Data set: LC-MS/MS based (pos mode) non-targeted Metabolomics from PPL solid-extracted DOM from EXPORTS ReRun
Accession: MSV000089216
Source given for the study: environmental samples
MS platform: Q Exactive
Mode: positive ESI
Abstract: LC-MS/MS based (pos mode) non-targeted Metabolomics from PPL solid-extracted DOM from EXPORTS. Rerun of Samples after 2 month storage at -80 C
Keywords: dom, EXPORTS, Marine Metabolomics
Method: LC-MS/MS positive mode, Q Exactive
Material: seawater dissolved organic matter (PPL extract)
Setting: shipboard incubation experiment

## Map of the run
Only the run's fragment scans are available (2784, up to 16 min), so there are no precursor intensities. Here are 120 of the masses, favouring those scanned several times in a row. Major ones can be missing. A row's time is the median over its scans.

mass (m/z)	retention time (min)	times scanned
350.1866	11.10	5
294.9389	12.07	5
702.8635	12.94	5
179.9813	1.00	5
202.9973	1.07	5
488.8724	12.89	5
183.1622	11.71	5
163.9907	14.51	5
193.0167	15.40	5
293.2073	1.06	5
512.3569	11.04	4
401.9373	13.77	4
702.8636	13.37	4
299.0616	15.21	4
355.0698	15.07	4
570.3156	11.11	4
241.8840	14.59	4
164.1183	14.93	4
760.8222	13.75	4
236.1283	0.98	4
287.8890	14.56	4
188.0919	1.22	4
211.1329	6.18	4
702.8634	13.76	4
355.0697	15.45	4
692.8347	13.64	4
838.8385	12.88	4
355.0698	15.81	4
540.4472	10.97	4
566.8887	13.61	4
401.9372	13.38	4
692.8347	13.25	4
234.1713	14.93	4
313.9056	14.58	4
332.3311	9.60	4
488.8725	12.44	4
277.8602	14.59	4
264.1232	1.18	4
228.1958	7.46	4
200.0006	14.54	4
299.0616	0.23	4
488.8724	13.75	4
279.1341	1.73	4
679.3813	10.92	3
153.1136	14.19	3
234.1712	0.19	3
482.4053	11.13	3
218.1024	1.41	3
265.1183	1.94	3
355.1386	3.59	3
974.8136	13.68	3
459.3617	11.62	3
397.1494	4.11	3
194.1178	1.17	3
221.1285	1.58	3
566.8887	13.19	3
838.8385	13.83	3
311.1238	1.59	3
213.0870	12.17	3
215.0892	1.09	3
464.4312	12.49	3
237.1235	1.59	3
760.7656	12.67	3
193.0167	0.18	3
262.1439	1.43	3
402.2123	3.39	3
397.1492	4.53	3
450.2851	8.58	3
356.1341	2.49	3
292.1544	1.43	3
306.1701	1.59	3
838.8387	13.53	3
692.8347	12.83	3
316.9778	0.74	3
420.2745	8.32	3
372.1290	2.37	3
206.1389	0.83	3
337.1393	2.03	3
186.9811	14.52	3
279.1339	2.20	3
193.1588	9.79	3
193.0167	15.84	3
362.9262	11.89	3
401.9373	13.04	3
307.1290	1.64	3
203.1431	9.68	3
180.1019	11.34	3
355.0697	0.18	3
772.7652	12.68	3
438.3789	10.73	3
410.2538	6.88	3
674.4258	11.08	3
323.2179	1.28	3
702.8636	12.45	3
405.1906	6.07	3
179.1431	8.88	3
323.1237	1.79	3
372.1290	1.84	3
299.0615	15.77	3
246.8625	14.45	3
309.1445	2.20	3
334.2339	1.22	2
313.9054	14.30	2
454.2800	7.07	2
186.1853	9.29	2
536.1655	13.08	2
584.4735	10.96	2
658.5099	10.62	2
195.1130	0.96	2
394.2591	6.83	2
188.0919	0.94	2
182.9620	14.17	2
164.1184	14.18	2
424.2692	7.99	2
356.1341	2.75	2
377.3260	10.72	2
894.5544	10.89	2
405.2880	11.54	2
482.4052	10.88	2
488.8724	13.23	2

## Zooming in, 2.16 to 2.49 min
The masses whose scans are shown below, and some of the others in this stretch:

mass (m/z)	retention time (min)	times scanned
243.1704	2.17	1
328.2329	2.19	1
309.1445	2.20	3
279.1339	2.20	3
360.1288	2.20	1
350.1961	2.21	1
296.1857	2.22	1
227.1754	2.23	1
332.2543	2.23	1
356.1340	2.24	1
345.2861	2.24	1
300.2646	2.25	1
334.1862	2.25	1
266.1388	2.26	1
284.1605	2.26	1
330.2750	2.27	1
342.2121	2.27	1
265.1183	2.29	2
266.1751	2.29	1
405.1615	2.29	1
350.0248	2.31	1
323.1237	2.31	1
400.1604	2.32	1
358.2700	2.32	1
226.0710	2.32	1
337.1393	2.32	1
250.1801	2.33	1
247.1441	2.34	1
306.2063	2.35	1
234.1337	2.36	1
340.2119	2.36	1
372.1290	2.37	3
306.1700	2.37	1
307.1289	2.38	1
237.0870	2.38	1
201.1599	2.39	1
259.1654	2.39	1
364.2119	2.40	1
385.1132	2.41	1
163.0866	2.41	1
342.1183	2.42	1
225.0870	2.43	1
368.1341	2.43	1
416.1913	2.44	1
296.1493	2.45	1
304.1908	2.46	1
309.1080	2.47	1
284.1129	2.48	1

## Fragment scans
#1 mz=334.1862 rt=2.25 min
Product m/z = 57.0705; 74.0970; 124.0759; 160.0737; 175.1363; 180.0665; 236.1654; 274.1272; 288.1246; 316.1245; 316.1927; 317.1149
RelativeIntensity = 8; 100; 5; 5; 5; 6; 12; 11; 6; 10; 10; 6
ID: Candidate ion formulas, none certain: C15H28NO7+, score 0.60. Low-mass fragments fit 124.0759 C7H10NO+, 74.0970 C4H12N+, 57.0705 C4H9+.

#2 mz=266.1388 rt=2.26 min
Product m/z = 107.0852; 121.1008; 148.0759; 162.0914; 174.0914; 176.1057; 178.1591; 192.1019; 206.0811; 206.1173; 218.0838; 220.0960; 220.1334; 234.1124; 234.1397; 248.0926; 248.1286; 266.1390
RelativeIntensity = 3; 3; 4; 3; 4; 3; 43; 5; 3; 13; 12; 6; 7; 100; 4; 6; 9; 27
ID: Ion formula C14H20NO4+; adduct and structure open.

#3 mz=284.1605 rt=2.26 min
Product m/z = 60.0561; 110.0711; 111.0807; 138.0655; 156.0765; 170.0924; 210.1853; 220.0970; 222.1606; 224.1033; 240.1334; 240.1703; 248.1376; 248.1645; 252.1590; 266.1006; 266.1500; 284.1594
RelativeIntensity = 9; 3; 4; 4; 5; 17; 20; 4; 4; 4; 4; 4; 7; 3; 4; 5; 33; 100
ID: Precursor loses H2O to 266.1500, CO2 to 240.1703. Low-mass fragments fit 170.0924 C7H12N3O2+, 111.0807 C7H11O+, 110.0711 C5H8N3+.

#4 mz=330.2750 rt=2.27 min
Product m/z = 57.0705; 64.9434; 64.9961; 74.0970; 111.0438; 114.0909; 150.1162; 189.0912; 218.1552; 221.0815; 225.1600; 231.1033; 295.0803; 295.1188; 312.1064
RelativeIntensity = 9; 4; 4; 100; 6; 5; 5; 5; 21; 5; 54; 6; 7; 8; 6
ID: Best ion formula, uncertain: C17H36N3O3+. This ion alone may not settle the call.

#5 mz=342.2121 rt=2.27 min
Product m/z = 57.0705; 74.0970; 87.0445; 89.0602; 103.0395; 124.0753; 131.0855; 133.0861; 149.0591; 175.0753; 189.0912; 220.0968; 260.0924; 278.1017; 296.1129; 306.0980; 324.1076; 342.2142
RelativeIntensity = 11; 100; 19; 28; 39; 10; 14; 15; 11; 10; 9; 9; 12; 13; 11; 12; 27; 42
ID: Best ion formula, uncertain: C14H32NO8+. A better scan would help confirm this.

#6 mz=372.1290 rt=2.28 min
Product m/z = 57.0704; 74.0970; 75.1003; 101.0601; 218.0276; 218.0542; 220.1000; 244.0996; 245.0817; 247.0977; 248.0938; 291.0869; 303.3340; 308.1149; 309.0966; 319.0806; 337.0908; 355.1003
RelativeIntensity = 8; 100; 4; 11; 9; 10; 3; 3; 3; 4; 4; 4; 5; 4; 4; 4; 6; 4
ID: Best ion formula, uncertain: C16H22NO9+.

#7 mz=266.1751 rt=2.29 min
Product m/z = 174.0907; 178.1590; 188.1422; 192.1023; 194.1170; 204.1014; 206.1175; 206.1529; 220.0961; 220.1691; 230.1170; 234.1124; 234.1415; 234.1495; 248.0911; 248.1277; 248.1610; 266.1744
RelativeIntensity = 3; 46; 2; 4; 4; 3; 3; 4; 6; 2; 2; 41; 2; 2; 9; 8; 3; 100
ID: Ion formula C15H24NO3+; adduct and structure open.

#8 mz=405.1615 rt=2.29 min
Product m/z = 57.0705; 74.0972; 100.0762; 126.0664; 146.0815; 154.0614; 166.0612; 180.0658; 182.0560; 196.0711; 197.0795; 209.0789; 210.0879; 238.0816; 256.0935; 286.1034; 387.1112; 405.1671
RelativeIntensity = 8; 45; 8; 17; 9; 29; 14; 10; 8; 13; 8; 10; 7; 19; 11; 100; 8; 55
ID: Low-mass fragments fit 166.0612 C7H8N3O2+, 154.0614 C6H8N3O2+, 146.0815 C6H12NO3+, 126.0664 C5H8N3O+, 100.0762 C5H10NO+.

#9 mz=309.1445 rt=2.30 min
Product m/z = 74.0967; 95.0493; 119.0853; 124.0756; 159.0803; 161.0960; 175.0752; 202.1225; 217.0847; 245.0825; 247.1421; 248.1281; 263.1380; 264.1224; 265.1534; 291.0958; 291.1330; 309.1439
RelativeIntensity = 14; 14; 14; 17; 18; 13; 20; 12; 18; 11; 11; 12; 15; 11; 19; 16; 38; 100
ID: Best ion formula, uncertain: C15H21N2O5+.

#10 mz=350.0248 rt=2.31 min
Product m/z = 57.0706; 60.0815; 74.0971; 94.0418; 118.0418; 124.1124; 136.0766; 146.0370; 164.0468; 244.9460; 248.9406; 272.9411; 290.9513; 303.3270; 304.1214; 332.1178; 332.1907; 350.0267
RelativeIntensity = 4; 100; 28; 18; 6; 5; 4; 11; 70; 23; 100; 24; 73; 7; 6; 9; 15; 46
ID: Precursor loses C3H9N to 290.9513. Low-mass fragments fit 74.0971 C4H12N+.

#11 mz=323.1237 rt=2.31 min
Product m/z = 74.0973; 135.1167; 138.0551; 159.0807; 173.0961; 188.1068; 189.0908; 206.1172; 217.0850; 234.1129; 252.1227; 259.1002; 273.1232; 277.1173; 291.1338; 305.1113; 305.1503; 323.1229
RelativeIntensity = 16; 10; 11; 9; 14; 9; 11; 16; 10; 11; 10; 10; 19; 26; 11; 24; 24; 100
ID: Best ion formula, uncertain: C15H19N2O6+. A better scan would help confirm this.

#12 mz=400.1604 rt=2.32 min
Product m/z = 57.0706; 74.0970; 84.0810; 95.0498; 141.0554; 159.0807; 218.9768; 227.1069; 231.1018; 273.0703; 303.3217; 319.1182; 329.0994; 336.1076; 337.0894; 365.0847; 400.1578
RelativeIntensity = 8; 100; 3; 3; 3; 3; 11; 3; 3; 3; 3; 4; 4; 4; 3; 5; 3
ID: Best ion formula, uncertain: C18H26NO9+.

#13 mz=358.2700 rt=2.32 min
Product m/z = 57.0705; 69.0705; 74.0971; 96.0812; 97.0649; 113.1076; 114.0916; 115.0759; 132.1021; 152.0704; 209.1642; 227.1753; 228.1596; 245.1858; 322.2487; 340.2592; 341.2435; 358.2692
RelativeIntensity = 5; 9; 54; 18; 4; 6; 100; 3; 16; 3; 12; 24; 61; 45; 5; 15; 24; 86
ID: [M+H]+ of C18H35N3O4; best candidate, uncertain: 6-[6-(6-aminohexanoylamino)hexanoylamino]hexanoic acid, NCCCCCC(=O)NCCCCCC(=O)NCCCCCC(=O)O.
Structure candidates for C18H35N3O4 [M+H]+, most likely first: 6-[6-(6-aminohexanoylamino)hexanoylamino]hexanoic acid, NCCCCCC(=O)NCCCCCC(=O)NCCCCCC(=O)O 0.70; none of these 0.30

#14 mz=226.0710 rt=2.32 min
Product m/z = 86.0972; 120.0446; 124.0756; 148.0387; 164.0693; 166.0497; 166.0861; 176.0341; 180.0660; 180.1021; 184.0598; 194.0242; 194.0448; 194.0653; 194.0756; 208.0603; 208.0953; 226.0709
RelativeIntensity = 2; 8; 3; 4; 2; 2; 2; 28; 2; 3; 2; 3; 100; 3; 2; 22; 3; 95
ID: C10H12NO5+; most likely C10H11NO5 as [M+H]+. No structure assigned.

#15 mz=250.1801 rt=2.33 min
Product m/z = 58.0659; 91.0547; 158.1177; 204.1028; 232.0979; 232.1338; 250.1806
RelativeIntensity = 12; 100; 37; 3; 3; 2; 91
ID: C15H24NO2+; most likely C15H24NO2 as [M]+. No structure assigned.
Structure candidates, most likely first: C[N+](C)(CCCCCC(=O)O)Cc1ccccc1 as [M]+ (in silico) 0.21; 8-(benzylamino)octanoic acid, O=C(O)CCCCCCCNCc1ccccc1 as [M+H]+ 0.03; none of these 0.76

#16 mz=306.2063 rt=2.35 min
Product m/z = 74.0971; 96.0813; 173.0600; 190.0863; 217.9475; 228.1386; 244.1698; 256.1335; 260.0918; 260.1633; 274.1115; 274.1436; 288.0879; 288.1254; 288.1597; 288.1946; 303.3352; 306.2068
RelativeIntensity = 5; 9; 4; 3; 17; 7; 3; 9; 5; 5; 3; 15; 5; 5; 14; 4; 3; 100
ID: C18H28NO3+; most likely C18H27NO3 as [M+H]+. No structure assigned.

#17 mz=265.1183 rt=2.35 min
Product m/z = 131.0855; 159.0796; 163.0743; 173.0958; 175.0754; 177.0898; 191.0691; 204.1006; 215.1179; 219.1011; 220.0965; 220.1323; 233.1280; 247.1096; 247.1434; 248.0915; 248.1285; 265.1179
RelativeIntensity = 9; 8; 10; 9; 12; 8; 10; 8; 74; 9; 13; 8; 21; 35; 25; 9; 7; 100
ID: Ion formula C13H17N2O4+; adduct and structure open. A better scan would help confirm this.

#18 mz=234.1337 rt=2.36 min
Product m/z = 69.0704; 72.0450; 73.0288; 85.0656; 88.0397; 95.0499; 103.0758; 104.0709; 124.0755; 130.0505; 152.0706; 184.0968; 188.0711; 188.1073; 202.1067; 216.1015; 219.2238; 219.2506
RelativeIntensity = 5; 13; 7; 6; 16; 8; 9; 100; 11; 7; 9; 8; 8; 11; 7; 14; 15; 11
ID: C10H20NO5+; most likely C10H19NO5 as [M+H]+. No structure assigned. A better scan would help confirm this.
Structure candidates for C10H19NO5 [M+H]+, most likely first: Methyl pantothenate, COC(=O)CCNC(=O)C(O)C(C)(C)CO 0.12; Hopantenic acid, CC(C)(CO)C(O)C(=O)NCCCC(=O)O 0.08; COC(=O)C(C)NC(=O)C(O)C(C)(C)CO 0.03; none of these 0.77

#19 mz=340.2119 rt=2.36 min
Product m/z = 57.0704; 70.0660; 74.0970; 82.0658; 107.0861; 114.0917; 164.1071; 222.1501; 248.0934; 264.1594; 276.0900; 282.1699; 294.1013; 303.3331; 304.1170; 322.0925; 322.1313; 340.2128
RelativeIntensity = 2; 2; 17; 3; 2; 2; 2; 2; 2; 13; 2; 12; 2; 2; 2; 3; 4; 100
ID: Best ion formula, uncertain: C18H30NO5+.

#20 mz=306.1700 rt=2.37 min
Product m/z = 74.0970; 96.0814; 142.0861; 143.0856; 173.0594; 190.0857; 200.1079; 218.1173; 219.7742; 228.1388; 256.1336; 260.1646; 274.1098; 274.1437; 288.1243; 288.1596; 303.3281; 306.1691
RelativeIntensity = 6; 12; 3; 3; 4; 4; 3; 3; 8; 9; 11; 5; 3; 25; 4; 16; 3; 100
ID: C17H24NO4+; most likely C17H23NO4 as [M+H]+. No structure assigned.

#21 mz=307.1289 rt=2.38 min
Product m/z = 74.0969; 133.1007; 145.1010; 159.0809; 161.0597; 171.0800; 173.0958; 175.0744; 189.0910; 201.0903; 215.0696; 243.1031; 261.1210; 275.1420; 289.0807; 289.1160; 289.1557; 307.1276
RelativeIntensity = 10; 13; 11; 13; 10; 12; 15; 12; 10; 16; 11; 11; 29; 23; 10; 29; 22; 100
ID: Low-mass fragments fit 74.0969 C4H12N+.

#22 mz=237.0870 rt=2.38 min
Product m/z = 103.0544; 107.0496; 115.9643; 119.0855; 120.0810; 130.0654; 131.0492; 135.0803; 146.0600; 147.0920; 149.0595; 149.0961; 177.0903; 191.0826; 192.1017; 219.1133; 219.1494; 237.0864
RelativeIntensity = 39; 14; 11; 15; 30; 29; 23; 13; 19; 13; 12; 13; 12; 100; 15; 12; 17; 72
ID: C11H13N2O4+; most likely C11H12N2O4 as [M+H]+. No structure assigned.
Structure candidates for C11H12N2O4 [M+H]+, most likely first: N=C(NC(Cc1ccccc1)C(=O)O)C(=O)O (in silico) 0.06; NC(=O)C(=O)NC(Cc1ccccc1)C(=O)O (in silico) 0.05; none of these 0.89

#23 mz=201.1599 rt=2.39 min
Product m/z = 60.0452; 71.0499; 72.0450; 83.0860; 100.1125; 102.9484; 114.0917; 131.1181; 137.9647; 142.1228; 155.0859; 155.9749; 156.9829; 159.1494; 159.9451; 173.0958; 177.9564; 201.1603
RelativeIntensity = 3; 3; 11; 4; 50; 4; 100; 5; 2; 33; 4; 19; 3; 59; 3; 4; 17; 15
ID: C10H21N2O2+; most likely C10H20N2O2 as [M+H]+. No structure assigned. A better scan would help confirm this.

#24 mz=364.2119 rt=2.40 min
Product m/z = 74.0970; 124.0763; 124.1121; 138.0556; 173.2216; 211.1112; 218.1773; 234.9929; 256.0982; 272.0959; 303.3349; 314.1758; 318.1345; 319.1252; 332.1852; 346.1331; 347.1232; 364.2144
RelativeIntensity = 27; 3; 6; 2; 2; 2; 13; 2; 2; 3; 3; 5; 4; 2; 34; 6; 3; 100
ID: Best ion formula, uncertain: C20H30NO5+.

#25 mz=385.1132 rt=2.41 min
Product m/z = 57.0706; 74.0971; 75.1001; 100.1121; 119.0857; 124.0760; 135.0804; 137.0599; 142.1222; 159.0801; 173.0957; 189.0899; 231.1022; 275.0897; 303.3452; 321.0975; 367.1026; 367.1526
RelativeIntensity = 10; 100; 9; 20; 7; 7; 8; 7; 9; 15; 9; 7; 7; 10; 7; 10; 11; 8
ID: Ion formula C17H21O10+; adduct and structure open. A better scan would help confirm this. Much of the strong signal is not assigned to this ion.

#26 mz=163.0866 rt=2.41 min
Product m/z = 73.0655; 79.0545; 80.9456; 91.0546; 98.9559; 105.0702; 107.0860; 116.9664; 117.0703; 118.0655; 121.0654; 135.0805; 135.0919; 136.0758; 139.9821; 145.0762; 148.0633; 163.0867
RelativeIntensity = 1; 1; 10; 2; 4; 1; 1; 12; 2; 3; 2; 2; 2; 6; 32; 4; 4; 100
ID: Best ion formula, uncertain: C9H11N2O+.

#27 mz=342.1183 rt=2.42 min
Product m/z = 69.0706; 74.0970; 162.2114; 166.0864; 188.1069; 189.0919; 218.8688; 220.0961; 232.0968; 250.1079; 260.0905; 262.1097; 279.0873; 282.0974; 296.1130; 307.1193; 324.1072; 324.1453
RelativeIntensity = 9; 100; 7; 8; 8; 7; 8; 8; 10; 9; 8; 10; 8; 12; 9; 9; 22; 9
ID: C15H20NO8+; most likely C15H19NO8 as [M+H]+. No structure assigned.

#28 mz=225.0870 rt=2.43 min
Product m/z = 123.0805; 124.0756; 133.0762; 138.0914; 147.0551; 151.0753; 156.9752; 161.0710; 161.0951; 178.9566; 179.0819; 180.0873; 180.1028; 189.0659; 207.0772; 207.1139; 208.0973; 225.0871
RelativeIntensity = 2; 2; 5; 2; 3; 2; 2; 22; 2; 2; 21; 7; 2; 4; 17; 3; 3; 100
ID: Ion formula C10H13N2O4+; adduct and structure open.
Structure candidates for C10H12N2O4 [M+H]+, most likely first: 3-[5-(2-carboxyethyl)pyrazin-2-yl]propanoic acid, O=C(O)CCc1cnc(CCC(=O)O)cn1 0.21; none of these 0.79

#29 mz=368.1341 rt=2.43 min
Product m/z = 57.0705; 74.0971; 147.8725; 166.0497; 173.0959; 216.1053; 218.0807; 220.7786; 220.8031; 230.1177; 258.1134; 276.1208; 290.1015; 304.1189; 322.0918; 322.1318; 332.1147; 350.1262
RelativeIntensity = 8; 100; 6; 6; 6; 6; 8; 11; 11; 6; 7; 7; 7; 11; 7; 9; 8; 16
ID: Ion formula C17H22NO8+; adduct and structure open.

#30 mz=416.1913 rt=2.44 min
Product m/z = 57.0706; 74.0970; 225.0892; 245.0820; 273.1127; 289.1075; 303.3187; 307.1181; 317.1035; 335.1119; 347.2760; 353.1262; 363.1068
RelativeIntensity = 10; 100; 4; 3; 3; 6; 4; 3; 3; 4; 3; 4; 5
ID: Candidate ion formulas, none certain: C19H30NO9+, score 0.57. Low-mass fragments fit 74.0970 C4H12N+.

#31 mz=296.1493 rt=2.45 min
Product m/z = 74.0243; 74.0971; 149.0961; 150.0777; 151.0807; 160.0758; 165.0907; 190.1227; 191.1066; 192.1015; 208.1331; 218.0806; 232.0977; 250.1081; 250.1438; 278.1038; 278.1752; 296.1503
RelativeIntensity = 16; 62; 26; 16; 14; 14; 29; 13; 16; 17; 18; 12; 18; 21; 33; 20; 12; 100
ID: C15H22NO5+; most likely C15H21NO5 as [M+H]+. No structure assigned.

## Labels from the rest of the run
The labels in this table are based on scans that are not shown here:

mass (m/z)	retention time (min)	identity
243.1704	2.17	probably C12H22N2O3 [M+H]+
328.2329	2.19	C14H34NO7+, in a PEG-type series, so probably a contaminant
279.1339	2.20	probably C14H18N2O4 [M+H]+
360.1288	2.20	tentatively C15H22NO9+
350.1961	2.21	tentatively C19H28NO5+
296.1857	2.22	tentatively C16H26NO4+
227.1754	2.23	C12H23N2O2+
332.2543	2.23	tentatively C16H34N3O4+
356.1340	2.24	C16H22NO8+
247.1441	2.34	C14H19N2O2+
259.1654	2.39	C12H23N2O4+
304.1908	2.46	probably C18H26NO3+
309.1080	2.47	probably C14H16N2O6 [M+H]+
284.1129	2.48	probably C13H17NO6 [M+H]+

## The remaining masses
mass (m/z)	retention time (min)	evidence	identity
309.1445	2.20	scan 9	tentatively C15H21N2O5+
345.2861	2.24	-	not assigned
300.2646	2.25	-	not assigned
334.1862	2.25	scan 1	not assigned
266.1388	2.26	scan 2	C14H20NO4+
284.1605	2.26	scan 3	not assigned
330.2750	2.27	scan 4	tentatively C17H36N3O3+
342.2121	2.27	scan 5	tentatively C14H32NO8+
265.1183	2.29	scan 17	probably C13H17N2O4+
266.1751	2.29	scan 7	probably C15H24NO3+
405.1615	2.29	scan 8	not assigned
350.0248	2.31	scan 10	not assigned
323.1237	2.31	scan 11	tentatively C15H19N2O6+
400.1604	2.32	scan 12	tentatively C18H26NO9+
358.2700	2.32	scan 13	tentatively 6-[6-(6-aminohexanoylamino)hexanoylamino]hexanoic acid, C18H35N3O4 [M+H]+, usually a lab contaminant
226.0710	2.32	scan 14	probably C10H11NO5 [M+H]+
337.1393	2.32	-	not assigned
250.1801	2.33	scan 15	probably C15H24NO2 [M]+
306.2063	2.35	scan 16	probably C18H27NO3 [M+H]+
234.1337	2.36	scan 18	probably C10H19NO5 [M+H]+
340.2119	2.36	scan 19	tentatively C18H30NO5+
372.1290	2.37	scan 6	tentatively C16H22NO9+
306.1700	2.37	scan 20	probably C17H23NO4 [M+H]+
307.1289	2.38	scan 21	not assigned
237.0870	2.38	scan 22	probably C11H12N2O4 [M+H]+
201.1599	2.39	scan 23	probably C10H20N2O2 [M+H]+
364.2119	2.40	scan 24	tentatively C20H30NO5+
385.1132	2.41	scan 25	probably C17H21O10+ (the spectrum may be mixed)
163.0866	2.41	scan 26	tentatively C9H11N2O+
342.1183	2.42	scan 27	probably C15H19NO8 [M+H]+
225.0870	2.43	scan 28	C10H13N2O4+
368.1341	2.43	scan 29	C17H22NO8+
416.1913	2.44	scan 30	not assigned
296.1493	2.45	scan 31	probably C15H21NO5 [M+H]+